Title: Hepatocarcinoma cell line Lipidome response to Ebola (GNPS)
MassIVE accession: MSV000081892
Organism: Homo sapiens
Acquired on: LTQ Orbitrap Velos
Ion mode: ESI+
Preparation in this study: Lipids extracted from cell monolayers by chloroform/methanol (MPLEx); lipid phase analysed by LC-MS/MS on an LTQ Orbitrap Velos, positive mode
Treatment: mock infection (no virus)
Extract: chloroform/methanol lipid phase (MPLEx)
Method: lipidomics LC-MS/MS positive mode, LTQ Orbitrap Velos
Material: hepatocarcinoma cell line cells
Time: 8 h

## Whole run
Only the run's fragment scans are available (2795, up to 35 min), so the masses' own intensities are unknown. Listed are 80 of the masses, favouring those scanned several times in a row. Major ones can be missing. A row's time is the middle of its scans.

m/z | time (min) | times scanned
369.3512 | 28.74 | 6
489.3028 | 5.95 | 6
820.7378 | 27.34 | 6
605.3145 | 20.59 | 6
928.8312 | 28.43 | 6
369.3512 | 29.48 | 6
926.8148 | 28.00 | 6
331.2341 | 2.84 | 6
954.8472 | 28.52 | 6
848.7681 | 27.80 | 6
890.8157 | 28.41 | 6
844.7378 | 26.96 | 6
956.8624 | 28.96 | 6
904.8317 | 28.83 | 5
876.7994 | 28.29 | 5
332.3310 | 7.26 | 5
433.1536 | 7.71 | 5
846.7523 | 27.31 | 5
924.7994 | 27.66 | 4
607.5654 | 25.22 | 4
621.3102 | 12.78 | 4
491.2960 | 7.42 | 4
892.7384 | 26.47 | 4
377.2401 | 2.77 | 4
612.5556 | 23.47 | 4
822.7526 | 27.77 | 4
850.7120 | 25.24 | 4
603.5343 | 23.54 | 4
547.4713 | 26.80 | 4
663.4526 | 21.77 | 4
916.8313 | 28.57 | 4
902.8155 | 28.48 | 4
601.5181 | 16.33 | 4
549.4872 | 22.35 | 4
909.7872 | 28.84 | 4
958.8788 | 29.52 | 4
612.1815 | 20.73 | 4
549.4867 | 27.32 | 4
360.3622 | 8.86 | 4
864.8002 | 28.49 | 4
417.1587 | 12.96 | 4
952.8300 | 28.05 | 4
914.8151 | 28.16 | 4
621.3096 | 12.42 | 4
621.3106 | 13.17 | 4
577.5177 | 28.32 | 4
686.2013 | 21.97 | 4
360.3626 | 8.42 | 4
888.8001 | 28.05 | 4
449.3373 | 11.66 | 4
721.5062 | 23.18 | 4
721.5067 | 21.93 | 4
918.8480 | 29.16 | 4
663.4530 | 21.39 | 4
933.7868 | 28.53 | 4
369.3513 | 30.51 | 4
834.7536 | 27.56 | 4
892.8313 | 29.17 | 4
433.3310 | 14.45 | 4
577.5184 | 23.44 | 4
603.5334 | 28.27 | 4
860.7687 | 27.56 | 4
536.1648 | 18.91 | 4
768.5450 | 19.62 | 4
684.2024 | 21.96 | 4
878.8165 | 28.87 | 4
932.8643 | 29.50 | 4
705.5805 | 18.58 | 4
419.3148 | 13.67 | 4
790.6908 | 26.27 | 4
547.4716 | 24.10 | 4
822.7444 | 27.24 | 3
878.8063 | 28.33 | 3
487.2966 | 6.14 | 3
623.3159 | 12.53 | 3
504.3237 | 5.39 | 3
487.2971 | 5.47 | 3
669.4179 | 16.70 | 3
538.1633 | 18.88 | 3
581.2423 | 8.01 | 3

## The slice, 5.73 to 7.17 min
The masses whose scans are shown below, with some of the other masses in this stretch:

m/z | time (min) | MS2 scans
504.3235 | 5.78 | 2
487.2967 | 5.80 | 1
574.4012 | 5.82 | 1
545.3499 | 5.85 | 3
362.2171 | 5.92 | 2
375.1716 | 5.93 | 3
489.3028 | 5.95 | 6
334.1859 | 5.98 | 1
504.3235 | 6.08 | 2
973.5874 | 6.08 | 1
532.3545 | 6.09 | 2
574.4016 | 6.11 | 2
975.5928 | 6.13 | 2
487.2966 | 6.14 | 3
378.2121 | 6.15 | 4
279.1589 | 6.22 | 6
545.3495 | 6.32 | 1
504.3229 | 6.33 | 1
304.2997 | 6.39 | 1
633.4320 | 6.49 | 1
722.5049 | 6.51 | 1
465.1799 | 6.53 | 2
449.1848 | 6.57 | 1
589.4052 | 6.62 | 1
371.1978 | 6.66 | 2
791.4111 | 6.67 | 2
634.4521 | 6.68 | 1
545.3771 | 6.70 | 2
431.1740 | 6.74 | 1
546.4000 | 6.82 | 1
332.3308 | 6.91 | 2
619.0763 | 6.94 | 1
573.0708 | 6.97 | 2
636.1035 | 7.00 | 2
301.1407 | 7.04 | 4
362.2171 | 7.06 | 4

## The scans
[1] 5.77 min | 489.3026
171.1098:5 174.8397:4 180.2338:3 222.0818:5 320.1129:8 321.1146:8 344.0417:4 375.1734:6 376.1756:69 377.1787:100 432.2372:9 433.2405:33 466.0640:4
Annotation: Best ion formula, uncertain: C29H44O4P+. What was isolated is the M+2 isotope of that ion.

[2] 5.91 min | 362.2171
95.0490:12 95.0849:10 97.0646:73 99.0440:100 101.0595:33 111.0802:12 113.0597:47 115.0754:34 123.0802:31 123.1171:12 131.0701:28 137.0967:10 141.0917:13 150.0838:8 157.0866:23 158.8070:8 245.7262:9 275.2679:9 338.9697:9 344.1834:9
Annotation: Likely formula C17H28O7 ([M+NH4]+, ion C17H32NO7+).
Assigned peaks:
m/z 157.0866 C8H13O3+
m/z 141.0917 C8H13O2+
m/z 137.0967 C9H13O+
m/z 131.0701 C6H11O3+
m/z 123.1171 C9H15+
m/z 123.0802 C8H11O+
m/z 115.0754 C6H11O2+
m/z 113.0597 C6H9O2+
m/z 111.0802 C7H11O+
m/z 101.0595 C5H9O2+
m/z 99.0440 C5H7O2+
m/z 97.0646 C6H9O+
m/z 95.0849 C7H11+
m/z 95.0490 C6H7O+

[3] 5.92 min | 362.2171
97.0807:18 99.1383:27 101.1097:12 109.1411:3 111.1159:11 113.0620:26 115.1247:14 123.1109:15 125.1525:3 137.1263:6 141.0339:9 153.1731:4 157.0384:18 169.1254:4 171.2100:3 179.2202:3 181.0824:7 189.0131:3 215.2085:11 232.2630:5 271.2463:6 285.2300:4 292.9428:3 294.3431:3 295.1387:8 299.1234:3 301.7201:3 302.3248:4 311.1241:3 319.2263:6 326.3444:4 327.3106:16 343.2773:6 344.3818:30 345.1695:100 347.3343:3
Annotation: Composition C17H32NO7+; not identified further. A better scan would help confirm this. Some main peaks are unassigned, so the spectrum may be mixed.

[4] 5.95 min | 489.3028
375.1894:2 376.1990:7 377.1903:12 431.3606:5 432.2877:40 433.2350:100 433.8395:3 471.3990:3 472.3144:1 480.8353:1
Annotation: Best ion formula, uncertain: C29H44O4P+. What was isolated is the M+2 isotope of that ion.

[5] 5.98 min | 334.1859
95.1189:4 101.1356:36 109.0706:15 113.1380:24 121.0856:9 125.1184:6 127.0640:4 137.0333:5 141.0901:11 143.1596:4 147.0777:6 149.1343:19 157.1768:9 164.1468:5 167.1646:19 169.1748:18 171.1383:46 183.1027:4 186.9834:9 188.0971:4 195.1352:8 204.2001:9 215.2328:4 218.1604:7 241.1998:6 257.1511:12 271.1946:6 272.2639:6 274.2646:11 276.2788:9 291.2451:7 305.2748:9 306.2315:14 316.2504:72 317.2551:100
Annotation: Fragments with one fitting formula: 171.1383 C10H19O2+, 121.0856 C5H13O3+. No formula scored well. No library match.

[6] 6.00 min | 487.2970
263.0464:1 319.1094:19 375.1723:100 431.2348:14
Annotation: Tentatively CC(C)(C)c1cc2c(c(C(C)(C)C)c1)OP(=O)(O)Oc1c(cc(C(C)(C)C)cc1C(C)(C)C)C2 (C29H43O4P, [M+H]+). Class: Organic phosphoric acids and derivatives.
Structure candidates for C29H43O4P [M+H]+, most likely first:
CC(C)(C)c1cc2c(c(C(C)(C)C)c1)OP(=O)(O)Oc1c(cc(C(C)(C)C)cc1C(C)(C)C)C2 0.54
CC(C)(C)c1ccc2c(C(C)(C)C)c1Cc1c(C(C)(C)C)ccc(c1C(C)(C)C)OP(=O)(O)O2 0.04
COP1(=O)Oc2c(cc(C(C)(C)C)cc2C(C)(C)C)-c2cc(C(C)(C)C)cc(C(C)(C)C)c2O1 0.04
CC(C)(C)c1cc2c(c(C(C)(C)C)c1)Cc1c(cc(C(C)(C)C)cc1C(C)(C)C)OP(=O)(O)O2 0.04
none of these 0.34
Assigned peaks:
m/z 431.2348 C25H36O4P+ (loss of C4H8)
m/z 375.1723 C21H28O4P+
m/z 319.1094 C17H20O4P+

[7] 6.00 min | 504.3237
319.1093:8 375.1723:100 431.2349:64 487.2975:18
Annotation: Appears at about the same time as scan 6, and together they fit one molecule, C29H43O4P, as [M+H]+ there and [M+NH4]+ here. The ion is then C29H47NO4P+.
Structure candidates for C29H43O4P [M+NH4]+, most likely first:
CC(C)(C)c1cc2c(c(C(C)(C)C)c1)OP(=O)(O)Oc1c(cc(C(C)(C)C)cc1C(C)(C)C)C2 0.47
none of these 0.53
Assigned peaks:
m/z 487.2975 C29H44O4P+ (loss of NH3)
m/z 431.2349 C25H36O4P+ (loss of C4H11N)
m/z 375.1723 C21H28O4P+
m/z 319.1093 C17H20O4P+

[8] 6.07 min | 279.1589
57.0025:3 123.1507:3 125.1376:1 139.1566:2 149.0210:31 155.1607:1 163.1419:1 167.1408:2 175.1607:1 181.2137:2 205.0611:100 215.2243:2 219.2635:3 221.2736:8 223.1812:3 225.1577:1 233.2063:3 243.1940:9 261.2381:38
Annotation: Composition C16H23O4+; not identified further. A better scan would help confirm this. Some main peaks are unassigned, so the spectrum may be mixed.

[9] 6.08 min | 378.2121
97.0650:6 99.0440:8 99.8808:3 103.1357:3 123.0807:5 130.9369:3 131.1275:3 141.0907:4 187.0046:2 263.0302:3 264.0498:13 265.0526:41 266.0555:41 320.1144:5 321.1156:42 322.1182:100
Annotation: Best ion formula, uncertain: C17H32NO8+. The call may need more than this one scan. Some main peaks are unassigned, so the spectrum may be mixed.

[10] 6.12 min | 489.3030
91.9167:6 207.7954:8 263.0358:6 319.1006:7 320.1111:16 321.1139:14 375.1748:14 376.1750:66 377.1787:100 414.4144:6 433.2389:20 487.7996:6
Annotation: Best ion formula, uncertain: C29H44O4P+. What was isolated is the M+2 isotope of that ion.

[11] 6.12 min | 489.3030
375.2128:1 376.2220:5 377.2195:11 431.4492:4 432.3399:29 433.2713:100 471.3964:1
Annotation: Best ion formula, uncertain: C29H44O4P+. What was isolated is the M+2 isotope of that ion.

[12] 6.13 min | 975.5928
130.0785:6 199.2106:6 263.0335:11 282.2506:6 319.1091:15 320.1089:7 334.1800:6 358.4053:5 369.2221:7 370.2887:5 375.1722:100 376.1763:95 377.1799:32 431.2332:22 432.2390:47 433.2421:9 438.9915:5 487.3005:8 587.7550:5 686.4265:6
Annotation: Best ion formula, uncertain: C58H87O8P2+. What was isolated is the M+2 isotope of that ion.

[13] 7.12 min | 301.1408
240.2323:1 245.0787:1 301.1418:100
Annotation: Composition C16H22NaO4+; not identified further. A better scan would help confirm this.

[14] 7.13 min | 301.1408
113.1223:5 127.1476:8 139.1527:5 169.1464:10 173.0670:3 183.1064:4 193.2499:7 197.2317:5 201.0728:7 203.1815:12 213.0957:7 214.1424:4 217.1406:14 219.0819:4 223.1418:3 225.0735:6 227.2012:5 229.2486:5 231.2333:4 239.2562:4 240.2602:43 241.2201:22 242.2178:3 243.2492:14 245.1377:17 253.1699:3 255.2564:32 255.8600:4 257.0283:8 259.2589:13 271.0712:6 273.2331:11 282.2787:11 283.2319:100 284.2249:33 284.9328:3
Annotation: Best ion formula, uncertain: C16H22NaO4+. A better scan would help confirm this. Some main peaks are unassigned, so the spectrum may be mixed.

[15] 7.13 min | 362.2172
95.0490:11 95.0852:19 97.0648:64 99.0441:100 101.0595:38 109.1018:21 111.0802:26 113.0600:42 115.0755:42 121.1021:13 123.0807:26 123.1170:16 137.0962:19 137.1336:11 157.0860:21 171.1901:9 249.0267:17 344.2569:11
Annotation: Likely formula C17H28O7 ([M+NH4]+, ion C17H32NO7+).
Assigned peaks:
m/z 157.0860 C8H13O3+
m/z 137.0962 C9H13O+
m/z 123.1170 C9H15+
m/z 123.0807 C8H11O+
m/z 121.1021 C9H13+
m/z 115.0755 C6H11O2+
m/z 113.0600 C6H9O2+
m/z 111.0802 C7H11O+
m/z 109.1018 C8H13+
m/z 101.0595 C5H9O2+
m/z 99.0441 C5H7O2+
m/z 97.0648 C6H9O+
m/z 95.0852 C7H11+
m/z 95.0490 C6H7O+

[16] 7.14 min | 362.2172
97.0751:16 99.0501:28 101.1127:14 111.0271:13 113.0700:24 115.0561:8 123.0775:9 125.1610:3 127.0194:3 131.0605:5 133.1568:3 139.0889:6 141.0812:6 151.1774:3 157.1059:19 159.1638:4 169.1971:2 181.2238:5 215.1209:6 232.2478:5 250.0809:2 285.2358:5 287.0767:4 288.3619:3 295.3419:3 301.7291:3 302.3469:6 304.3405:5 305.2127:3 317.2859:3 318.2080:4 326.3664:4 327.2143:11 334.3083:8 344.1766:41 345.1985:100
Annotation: Composition C17H32NO7+; not identified further. A better scan would help confirm this. Some main peaks are unassigned, so the spectrum may be mixed.

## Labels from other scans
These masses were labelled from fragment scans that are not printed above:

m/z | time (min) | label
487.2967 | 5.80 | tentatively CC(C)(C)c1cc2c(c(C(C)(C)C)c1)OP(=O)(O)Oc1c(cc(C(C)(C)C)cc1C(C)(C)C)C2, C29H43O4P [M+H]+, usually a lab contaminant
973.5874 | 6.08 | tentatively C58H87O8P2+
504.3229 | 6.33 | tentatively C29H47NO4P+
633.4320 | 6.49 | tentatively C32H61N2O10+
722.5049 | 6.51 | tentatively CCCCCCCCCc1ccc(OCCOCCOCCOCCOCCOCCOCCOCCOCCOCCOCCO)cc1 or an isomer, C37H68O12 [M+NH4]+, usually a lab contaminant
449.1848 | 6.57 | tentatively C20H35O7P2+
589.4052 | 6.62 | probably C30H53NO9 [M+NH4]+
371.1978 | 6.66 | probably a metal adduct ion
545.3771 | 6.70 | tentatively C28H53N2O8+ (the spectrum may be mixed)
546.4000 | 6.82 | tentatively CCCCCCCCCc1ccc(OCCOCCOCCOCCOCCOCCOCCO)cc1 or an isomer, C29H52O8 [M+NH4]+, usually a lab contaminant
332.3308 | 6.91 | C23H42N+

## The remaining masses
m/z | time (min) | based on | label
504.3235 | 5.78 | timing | probably [M+NH4]+ of the molecule that gives 487.2967 (C29H43O4P), usually a lab contaminant
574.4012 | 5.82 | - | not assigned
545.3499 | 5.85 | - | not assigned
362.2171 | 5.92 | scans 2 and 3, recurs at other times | probably C17H28O7 [M+NH4]+ (perhaps background, or a peak's tail)
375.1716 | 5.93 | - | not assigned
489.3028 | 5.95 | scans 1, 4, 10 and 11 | perhaps an isotope peak of C29H44O4P+
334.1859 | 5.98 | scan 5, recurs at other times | not assigned (perhaps background, or a peak's tail)
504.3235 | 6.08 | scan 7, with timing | probably [M+NH4]+ of the molecule that gives 487.2966 (C29H43O4P), usually a lab contaminant
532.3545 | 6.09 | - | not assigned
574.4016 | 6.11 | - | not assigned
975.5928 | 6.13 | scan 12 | perhaps an isotope peak of C58H87O8P2+
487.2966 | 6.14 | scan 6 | tentatively CC(C)(C)c1cc2c(c(C(C)(C)C)c1)OP(=O)(O)Oc1c(cc(C(C)(C)C)cc1C(C)(C)C)C2, C29H43O4P [M+H]+, usually a lab contaminant
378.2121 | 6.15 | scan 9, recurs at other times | tentatively C17H32NO8+ (the spectrum may be mixed) (perhaps background, or a peak's tail)
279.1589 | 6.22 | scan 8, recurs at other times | probably C16H23O4+ (the spectrum may be mixed) (perhaps background, or a peak's tail)
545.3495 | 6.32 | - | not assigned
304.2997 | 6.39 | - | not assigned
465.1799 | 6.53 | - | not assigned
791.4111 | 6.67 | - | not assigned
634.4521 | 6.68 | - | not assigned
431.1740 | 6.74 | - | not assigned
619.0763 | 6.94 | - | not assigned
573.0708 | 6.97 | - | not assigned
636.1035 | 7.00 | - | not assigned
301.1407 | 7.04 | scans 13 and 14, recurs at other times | probably C16H22NaO4+ (perhaps background, or a peak's tail)
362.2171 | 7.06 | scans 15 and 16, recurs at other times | probably C17H28O7 [M+NH4]+ (perhaps background, or a peak's tail)

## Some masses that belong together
- At 5.80 min, 2 masses probably come from one molecule, tentatively CC(C)(C)c1cc2c(c(C(C)(C)C)c1)OP(=O)(O)Oc1c(cc(C(C)(C)C)cc1C(C)(C)C)C2 (C29H43O4P), usually a lab contaminant: 487.2967 [M+H]+ and 504.3235 [M+NH4]+.
- At 6.14 min, 2 masses probably come from one molecule, tentatively CC(C)(C)c1cc2c(c(C(C)(C)C)c1)OP(=O)(O)Oc1c(cc(C(C)(C)C)cc1C(C)(C)C)C2 (C29H43O4P), usually a lab contaminant: 487.2966 [M+H]+ and 504.3235 [M+NH4]+.